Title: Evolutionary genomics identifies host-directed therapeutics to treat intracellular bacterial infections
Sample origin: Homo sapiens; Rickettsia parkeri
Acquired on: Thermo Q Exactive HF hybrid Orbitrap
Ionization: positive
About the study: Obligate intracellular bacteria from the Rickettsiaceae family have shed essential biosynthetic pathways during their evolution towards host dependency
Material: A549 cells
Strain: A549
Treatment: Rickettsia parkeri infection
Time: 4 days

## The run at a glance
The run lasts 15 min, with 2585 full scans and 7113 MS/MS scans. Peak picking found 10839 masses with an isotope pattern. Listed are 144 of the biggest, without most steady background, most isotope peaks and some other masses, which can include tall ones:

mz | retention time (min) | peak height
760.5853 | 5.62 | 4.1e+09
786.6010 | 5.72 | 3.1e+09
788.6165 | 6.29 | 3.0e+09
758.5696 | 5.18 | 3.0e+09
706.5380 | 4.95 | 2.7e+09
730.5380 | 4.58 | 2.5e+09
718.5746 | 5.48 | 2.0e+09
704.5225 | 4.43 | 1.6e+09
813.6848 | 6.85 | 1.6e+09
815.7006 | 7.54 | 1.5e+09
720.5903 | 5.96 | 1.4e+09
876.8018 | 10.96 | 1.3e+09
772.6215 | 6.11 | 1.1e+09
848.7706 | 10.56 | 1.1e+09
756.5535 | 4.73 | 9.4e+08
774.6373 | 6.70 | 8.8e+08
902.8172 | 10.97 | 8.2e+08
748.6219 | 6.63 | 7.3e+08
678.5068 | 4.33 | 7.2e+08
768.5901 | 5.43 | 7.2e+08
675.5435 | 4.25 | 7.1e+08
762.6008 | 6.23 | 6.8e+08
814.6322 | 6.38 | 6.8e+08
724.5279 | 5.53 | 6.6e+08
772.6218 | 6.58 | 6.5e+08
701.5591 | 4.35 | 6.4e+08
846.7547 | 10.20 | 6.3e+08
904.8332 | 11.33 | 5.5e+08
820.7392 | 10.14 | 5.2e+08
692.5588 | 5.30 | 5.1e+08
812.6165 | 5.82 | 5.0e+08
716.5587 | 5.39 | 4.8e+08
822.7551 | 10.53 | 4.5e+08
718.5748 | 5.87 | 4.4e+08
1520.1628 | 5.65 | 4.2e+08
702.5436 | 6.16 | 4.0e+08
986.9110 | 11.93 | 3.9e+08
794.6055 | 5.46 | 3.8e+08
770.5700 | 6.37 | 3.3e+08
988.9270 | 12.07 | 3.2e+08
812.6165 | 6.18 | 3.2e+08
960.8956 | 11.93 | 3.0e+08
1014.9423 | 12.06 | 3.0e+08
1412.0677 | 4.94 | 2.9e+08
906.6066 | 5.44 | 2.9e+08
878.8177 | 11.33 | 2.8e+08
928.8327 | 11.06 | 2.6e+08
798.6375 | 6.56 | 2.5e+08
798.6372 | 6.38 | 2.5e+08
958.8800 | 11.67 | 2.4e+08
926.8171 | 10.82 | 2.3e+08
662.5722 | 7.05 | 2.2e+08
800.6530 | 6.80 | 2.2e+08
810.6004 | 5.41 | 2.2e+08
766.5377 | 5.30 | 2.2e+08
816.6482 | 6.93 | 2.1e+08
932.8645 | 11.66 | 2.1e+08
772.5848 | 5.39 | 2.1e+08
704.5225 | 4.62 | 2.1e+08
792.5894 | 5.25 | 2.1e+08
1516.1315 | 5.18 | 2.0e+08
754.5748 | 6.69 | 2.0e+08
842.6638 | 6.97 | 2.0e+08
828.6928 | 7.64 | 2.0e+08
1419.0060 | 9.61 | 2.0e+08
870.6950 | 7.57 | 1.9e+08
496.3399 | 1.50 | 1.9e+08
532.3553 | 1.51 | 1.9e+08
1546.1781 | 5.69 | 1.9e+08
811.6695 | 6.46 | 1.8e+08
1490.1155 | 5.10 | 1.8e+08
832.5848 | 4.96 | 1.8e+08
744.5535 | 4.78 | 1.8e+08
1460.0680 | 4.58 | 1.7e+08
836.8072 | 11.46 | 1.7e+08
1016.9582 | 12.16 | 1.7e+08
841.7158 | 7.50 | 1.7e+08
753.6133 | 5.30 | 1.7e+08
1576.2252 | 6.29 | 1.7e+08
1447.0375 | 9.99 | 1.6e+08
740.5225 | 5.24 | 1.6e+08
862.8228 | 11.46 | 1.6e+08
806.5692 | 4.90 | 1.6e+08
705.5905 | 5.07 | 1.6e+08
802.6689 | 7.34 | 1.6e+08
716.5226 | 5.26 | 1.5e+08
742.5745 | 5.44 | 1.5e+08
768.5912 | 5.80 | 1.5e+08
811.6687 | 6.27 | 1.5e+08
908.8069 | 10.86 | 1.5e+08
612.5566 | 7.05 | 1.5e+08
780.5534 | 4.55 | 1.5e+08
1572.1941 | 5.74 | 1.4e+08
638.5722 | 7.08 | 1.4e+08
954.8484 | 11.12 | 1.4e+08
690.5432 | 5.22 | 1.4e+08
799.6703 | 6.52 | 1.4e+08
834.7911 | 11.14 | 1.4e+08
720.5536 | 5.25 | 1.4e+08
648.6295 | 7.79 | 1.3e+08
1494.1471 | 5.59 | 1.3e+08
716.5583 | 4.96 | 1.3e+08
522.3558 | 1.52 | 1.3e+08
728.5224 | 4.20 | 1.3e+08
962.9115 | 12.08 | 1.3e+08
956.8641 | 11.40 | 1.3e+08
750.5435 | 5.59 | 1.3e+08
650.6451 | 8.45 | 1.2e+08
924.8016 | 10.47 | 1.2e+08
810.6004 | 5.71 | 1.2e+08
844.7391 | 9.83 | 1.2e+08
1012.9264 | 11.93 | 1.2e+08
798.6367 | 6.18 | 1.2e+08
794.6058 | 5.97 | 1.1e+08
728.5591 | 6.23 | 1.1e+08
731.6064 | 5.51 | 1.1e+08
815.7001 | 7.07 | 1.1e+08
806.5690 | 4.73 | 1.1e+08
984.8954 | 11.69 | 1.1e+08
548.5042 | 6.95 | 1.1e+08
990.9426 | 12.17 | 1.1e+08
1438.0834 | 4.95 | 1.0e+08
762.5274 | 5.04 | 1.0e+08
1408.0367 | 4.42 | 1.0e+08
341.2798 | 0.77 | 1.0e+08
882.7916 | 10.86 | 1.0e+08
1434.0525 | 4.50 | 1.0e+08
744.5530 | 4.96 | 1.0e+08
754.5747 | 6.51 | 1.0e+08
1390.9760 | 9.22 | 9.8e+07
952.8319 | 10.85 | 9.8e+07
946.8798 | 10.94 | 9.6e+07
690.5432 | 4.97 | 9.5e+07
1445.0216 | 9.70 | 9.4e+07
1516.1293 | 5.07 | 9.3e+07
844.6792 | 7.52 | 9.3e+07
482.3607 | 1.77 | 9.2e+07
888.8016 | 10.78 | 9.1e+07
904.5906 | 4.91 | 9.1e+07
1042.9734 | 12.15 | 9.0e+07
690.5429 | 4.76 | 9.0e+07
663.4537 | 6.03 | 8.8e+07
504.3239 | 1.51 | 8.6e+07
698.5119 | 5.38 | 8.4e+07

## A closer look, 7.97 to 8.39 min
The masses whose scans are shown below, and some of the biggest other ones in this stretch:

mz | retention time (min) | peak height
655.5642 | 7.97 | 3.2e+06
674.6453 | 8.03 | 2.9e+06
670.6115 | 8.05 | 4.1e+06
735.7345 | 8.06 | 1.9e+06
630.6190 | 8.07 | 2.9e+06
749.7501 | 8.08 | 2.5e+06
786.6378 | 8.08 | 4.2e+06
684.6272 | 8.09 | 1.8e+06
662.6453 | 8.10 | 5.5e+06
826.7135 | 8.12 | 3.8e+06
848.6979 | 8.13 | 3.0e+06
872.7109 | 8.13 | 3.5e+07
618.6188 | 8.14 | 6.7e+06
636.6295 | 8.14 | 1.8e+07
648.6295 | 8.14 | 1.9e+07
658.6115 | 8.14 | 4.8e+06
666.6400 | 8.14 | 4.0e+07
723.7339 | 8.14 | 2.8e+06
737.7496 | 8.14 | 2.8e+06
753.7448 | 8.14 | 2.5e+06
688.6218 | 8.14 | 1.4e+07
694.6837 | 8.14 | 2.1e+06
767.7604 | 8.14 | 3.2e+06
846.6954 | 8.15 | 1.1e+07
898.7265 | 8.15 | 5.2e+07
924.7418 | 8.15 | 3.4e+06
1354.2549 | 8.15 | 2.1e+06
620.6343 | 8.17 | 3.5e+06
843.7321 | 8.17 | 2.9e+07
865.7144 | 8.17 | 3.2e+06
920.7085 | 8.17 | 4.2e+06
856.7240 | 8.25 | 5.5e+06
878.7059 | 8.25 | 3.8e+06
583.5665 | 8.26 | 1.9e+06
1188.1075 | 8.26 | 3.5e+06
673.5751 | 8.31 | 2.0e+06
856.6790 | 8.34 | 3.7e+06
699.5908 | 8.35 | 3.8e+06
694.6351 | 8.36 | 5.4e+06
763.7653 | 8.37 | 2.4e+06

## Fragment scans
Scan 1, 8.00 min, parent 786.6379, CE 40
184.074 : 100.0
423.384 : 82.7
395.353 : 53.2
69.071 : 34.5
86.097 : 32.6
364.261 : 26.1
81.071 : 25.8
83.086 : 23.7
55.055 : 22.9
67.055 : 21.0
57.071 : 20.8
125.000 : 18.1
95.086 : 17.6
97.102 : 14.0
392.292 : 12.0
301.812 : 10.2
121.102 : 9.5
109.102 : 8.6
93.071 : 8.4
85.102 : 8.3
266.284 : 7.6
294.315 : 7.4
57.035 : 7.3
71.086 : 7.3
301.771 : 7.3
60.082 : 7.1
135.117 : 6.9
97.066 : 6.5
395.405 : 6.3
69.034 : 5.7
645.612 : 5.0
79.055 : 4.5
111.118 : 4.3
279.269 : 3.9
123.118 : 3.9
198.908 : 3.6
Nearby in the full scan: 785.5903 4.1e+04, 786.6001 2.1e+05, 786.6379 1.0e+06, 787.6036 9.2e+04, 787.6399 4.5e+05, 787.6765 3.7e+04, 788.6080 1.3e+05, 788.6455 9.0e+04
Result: Composition C45H89NO7P+; not identified further. Estimated probability 0.97. Likely class: Glycerophospholipids.
Peaks:
184.074: C5H15NO4P+
135.117: C10H15+
125.000: C2H6O4P+
121.102: C9H13+
111.118: C8H15+
109.102: C8H13+
97.102: C7H13+
97.066: C6H9O+
95.086: C7H11+
93.071: C7H9+
86.097: C5H12N+
85.102: C6H13+
83.086: C6H11+
81.071: C6H9+
79.055: C6H7+
71.086: C5H11+
69.071: C5H9+
69.034: C4H5O+
67.055: C5H7+
60.082: C3H10N+
57.071: C4H9+
57.035: C3H5O+
55.055: C4H7+

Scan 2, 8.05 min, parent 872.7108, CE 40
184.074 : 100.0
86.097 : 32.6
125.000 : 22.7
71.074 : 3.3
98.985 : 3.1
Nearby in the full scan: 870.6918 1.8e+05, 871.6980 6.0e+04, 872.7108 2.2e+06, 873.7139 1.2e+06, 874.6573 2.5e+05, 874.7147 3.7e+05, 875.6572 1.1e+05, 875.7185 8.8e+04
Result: [M+H]+ of PC 42:1, C50H98NO8P (rule-based lipid annotation).
Peaks:
184.074: C5H15NO4P+
125.000: C2H6O4P+
86.097: C5H12N+

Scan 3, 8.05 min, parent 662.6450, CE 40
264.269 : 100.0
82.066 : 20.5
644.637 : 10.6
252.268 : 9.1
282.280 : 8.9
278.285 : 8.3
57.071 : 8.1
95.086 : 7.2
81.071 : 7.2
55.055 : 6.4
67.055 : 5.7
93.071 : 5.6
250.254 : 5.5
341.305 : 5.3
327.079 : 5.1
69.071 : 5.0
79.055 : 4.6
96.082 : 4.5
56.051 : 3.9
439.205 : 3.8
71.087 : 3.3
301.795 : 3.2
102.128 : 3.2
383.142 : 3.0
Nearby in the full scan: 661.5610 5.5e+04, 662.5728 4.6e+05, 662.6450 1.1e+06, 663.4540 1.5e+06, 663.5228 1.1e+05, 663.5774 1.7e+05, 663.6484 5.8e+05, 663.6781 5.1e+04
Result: Cer 18:1;O2/25:1, C43H83NO3, [M+H]+; ceramide by its class-specific fragments.
Peaks:
644.637: C43H82NO2+
282.280: C18H36NO+
250.254: C17H32N+
96.082: C6H10N+
95.086: C7H11+
93.071: C7H9+
82.066: C5H8N+
81.071: C6H9+
79.055: C6H7+
69.071: C5H9+
67.055: C5H7+
57.071: C4H9+
55.055: C4H7+

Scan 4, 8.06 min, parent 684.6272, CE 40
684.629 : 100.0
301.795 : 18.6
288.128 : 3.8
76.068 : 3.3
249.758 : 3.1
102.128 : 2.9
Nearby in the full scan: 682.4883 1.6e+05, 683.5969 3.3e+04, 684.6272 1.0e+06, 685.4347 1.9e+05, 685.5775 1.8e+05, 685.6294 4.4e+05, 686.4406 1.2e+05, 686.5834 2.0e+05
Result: Appears at about the same time as scan 3, and the two masses fit one molecule, C43H83NO3, as [M+H]+ there and [M+Na]+ here. That would make the ion C43H83NNaO3+.

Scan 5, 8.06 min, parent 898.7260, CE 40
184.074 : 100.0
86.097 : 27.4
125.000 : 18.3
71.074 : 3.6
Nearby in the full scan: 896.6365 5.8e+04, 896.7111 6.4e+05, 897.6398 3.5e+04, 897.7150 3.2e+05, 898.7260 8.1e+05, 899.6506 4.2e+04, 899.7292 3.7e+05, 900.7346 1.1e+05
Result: Fragments are those of a phosphatidylcholine. Mass fits PC 44:2, C52H100NO8P, as [M+H]+.
Peaks:
184.074: C5H15NO4P+
125.000: C2H6O4P+
86.097: C5H12N+

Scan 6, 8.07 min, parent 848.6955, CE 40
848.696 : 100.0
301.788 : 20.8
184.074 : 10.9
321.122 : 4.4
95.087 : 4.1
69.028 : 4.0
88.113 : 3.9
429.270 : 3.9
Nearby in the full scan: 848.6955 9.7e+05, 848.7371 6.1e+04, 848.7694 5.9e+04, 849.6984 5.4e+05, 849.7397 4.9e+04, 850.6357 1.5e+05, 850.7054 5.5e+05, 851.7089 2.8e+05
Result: By mass alone: 95.087 C7H11+, 88.113 C5H14N+. No confident formula. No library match.

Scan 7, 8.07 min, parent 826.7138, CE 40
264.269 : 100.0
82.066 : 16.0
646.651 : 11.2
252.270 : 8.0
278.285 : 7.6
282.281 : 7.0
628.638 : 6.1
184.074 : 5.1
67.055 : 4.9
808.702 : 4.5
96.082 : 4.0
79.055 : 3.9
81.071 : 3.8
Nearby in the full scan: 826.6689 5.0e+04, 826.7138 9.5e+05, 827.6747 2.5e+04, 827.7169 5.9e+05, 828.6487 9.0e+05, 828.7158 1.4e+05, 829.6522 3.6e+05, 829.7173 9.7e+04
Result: Level 3: HexCer 18:1;O2/25:0 | C49H95NO8 | [M+H]+.
Peaks:
282.281: C18H36NO+
278.285: C19H36N+
252.270: C17H34N+
82.066: C5H8N+
67.055: C5H7+

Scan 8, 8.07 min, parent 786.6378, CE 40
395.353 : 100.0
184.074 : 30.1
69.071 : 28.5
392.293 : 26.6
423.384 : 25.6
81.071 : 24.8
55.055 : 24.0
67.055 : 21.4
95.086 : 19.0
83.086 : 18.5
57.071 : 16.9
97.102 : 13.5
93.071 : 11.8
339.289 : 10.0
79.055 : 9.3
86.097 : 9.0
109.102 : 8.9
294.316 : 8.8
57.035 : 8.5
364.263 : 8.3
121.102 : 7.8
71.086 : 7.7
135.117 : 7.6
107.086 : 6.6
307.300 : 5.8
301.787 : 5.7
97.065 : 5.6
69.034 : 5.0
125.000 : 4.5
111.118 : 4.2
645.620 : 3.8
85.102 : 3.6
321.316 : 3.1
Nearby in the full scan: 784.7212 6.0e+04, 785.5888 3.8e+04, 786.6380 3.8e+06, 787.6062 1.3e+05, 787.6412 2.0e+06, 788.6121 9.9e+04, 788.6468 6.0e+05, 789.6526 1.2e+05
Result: Composition C45H89NO7P+; not identified further. Estimated probability 0.97. Likely class: Glycerophospholipids.
Peaks:
392.293: C24H40O4+•
364.263: C18H39NO4P+
184.074: C5H15NO4P+
135.117: C10H15+
125.000: C2H6O4P+
121.102: C9H13+
111.118: C8H15+
109.102: C8H13+
107.086: C8H11+
97.102: C7H13+
97.065: C6H9O+
95.086: C7H11+
93.071: C7H9+
86.097: C5H12N+
83.086: C6H11+
81.071: C6H9+
79.055: C6H7+
71.086: C5H11+
69.071: C5H9+
69.034: C4H5O+
67.055: C5H7+
57.071: C4H9+
57.035: C3H5O+
55.055: C4H7+

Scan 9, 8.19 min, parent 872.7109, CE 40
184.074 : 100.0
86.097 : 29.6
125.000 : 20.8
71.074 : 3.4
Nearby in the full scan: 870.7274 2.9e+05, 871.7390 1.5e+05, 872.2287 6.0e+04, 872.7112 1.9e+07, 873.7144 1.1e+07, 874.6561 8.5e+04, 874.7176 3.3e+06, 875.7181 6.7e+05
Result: PC 42:1, C50H98NO8P, [M+H]+; phosphatidylcholine by its class-specific fragments.
Peaks:
184.074: C5H15NO4P+
125.000: C2H6O4P+
86.097: C5H12N+

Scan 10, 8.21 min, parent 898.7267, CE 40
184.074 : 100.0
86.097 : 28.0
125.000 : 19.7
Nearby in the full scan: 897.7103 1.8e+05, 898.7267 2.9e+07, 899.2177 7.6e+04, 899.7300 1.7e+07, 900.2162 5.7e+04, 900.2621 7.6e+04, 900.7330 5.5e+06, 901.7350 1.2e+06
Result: Fragments are those of a phosphatidylcholine. Mass fits PC 44:2, C52H100NO8P, as [M+H]+.
Peaks:
184.074: C5H15NO4P+
125.000: C2H6O4P+
86.097: C5H12N+

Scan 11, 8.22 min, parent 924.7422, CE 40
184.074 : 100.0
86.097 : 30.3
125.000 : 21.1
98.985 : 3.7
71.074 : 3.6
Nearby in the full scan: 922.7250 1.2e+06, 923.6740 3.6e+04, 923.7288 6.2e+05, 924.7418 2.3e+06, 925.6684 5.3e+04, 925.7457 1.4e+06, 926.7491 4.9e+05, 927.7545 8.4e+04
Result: PC 46:3, C54H102NO8P, [M+H]+; phosphatidylcholine by its class-specific fragments.
Peaks:
184.074: C5H15NO4P+
125.000: C2H6O4P+
86.097: C5H12N+

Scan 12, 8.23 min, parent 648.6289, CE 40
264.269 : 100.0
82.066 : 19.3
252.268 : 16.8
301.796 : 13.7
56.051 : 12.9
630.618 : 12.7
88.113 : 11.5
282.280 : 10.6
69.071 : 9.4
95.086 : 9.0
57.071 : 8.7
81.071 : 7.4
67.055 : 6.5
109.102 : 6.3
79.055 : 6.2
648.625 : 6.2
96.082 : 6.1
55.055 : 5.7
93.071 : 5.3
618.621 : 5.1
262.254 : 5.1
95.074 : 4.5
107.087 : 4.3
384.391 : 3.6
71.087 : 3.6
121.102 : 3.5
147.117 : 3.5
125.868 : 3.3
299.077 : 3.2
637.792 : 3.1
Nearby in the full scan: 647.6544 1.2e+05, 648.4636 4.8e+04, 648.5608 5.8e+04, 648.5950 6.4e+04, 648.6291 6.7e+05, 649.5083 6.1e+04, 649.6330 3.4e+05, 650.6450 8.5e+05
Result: [M+H]+ of Cer 18:1;O2/24:1, C42H81NO3 (rule-based lipid annotation).
Peaks:
648.625: C42H82NO3+ (precursor)
618.621: C41H80NO2+
262.254: C18H32N+
109.102: C8H13+
107.087: C8H11+
96.082: C6H10N+
95.086: C7H11+
93.071: C7H9+
88.113: C5H14N+
82.066: C5H8N+
81.071: C6H9+
79.055: C6H7+
69.071: C5H9+
67.055: C5H7+
57.071: C4H9+
56.051: C3H6N+
55.055: C4H7+

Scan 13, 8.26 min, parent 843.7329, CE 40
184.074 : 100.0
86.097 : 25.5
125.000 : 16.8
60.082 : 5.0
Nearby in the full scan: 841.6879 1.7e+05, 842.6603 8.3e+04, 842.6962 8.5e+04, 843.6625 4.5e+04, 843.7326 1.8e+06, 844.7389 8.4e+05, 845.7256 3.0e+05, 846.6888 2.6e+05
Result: SM 44:1;O2, C49H99N2O6P, [M+H]+; sphingomyelin by its class-specific fragments.
Peaks:
184.074: C5H15NO4P+
125.000: C2H6O4P+
86.097: C5H12N+
60.082: C3H10N+

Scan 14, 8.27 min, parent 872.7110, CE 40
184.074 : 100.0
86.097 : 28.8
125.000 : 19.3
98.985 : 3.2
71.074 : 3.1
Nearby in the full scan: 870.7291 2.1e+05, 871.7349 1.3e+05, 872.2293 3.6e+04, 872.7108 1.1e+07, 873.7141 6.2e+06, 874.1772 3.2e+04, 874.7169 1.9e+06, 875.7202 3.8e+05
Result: Fragments are those of a phosphatidylcholine. Mass fits PC 42:1, C50H98NO8P, as [M+H]+.
Peaks:
184.074: C5H15NO4P+
125.000: C2H6O4P+
86.097: C5H12N+

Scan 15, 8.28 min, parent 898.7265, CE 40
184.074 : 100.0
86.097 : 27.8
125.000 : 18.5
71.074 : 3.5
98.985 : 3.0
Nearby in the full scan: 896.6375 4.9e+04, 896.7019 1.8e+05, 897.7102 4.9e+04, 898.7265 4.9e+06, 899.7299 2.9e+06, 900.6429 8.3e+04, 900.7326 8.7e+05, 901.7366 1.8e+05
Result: Lipid: PC 44:2 (C52H100NO8P, [M+H]+).
Peaks:
184.074: C5H15NO4P+
125.000: C2H6O4P+
86.097: C5H12N+

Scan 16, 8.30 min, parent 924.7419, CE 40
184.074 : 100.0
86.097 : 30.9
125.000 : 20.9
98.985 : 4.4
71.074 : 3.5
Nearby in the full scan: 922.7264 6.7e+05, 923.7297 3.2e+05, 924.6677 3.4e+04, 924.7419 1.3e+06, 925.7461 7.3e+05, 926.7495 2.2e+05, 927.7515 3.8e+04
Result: [M+H]+ of PC 46:3, C54H102NO8P (rule-based lipid annotation).
Peaks:
184.074: C5H15NO4P+
125.000: C2H6O4P+
98.985: H4O4P+
86.097: C5H12N+

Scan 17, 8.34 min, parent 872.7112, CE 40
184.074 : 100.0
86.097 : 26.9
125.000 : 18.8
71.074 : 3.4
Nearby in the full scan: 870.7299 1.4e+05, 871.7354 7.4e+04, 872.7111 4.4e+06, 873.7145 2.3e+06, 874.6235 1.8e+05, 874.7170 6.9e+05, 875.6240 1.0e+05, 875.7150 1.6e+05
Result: Level 3: PC 42:1 | C50H98NO8P | [M+H]+.
Peaks:
184.074: C5H15NO4P+
125.000: C2H6O4P+
86.097: C5H12N+

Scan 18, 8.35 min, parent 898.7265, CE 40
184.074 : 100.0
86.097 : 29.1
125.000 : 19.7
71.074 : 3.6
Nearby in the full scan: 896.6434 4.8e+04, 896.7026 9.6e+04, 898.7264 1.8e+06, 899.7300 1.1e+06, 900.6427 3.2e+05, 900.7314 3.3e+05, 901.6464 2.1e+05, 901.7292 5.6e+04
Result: phosphatidylcholine; PC 44:2; C52H100NO8P; [M+H]+.
Peaks:
184.074: C5H15NO4P+
125.000: C2H6O4P+
86.097: C5H12N+

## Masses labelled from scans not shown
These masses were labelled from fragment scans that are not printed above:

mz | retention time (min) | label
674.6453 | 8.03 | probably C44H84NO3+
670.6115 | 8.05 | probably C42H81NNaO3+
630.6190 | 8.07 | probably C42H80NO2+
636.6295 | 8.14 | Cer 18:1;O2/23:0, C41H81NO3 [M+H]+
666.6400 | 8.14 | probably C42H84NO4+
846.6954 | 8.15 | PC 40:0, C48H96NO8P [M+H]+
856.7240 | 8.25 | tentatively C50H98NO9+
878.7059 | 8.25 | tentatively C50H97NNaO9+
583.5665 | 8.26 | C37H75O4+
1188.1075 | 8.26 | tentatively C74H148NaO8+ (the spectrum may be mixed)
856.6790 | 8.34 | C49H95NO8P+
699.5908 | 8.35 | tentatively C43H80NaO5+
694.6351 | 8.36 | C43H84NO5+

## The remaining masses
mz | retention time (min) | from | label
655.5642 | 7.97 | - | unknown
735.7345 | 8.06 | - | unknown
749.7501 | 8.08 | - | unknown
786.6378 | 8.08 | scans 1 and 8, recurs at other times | C45H89NO7P+ (perhaps background, or a peak's tail)
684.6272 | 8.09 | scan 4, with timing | probably [M+Na]+ of the molecule that gives 662.6453 (Cer 18:1;O2/25:1)
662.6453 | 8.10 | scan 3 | Cer 18:1;O2/25:1, C43H83NO3 [M+H]+
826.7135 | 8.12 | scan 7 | HexCer 18:1;O2/25:0, C49H95NO8 [M+H]+
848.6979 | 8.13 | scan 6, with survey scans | probably an isotope peak of 846.6954
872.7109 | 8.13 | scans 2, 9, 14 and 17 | PC 42:1, C50H98NO8P [M+H]+
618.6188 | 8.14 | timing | probably [M+H-H2O]+ of the molecule that gives 636.6295 (Cer 18:1;O2/23:0)
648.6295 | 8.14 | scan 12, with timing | Cer 18:1;O2/24:1, C42H81NO3 [M+H]+, though it may just be [M+H-H2O]+ of the molecule that gives 666.6400 (C42H83NO4)
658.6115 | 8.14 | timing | probably [M+Na]+ of the molecule that gives 636.6295 (Cer 18:1;O2/23:0)
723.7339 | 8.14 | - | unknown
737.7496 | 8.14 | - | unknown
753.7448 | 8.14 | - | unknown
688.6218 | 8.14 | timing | probably [M+Na]+ of the molecule that gives 666.6400 (C42H83NO4)
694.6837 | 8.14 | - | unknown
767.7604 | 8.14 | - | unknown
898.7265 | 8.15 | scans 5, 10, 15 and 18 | PC 44:2, C52H100NO8P [M+H]+
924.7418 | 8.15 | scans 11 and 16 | PC 46:3, C54H102NO8P [M+H]+
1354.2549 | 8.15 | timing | probably [2M+Na]+ of the molecule that gives 666.6400 (C42H83NO4)
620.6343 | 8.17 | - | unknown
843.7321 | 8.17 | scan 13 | SM 44:1;O2, C49H99N2O6P [M+H]+
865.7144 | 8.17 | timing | probably [M+Na]+ of the molecule that gives 843.7321 (SM 44:1;O2)
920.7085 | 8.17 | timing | probably [M+Na]+ of the molecule that gives 898.7265 (PC 44:2)
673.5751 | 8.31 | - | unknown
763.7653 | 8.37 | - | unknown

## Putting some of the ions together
- At 8.10 min, 2 masses probably come from one molecule, Cer 18:1;O2/25:1 (C43H83NO3): 662.6453 [M+H]+ and 684.6272 [M+Na]+.
- At 8.14 min, 3 masses probably come from one molecule, Cer 18:1;O2/23:0 (C41H81NO3): 636.6295 [M+H]+, 658.6115 [M+Na]+ and 618.6188 [M+H-H2O]+.
- At 8.14 min, 3 masses probably come from one molecule, C42H83NO4: 666.6400 [M+H]+, 688.6218 [M+Na]+ and 1354.2549 [2M+Na]+.
- At 8.15 min, 2 masses probably come from one molecule, PC 44:2 (C52H100NO8P): 898.7265 [M+H]+ and 920.7085 [M+Na]+.
- At 8.17 min, 2 masses probably come from one molecule, SM 44:1;O2 (C49H99N2O6P): 843.7321 [M+H]+ and 865.7144 [M+Na]+.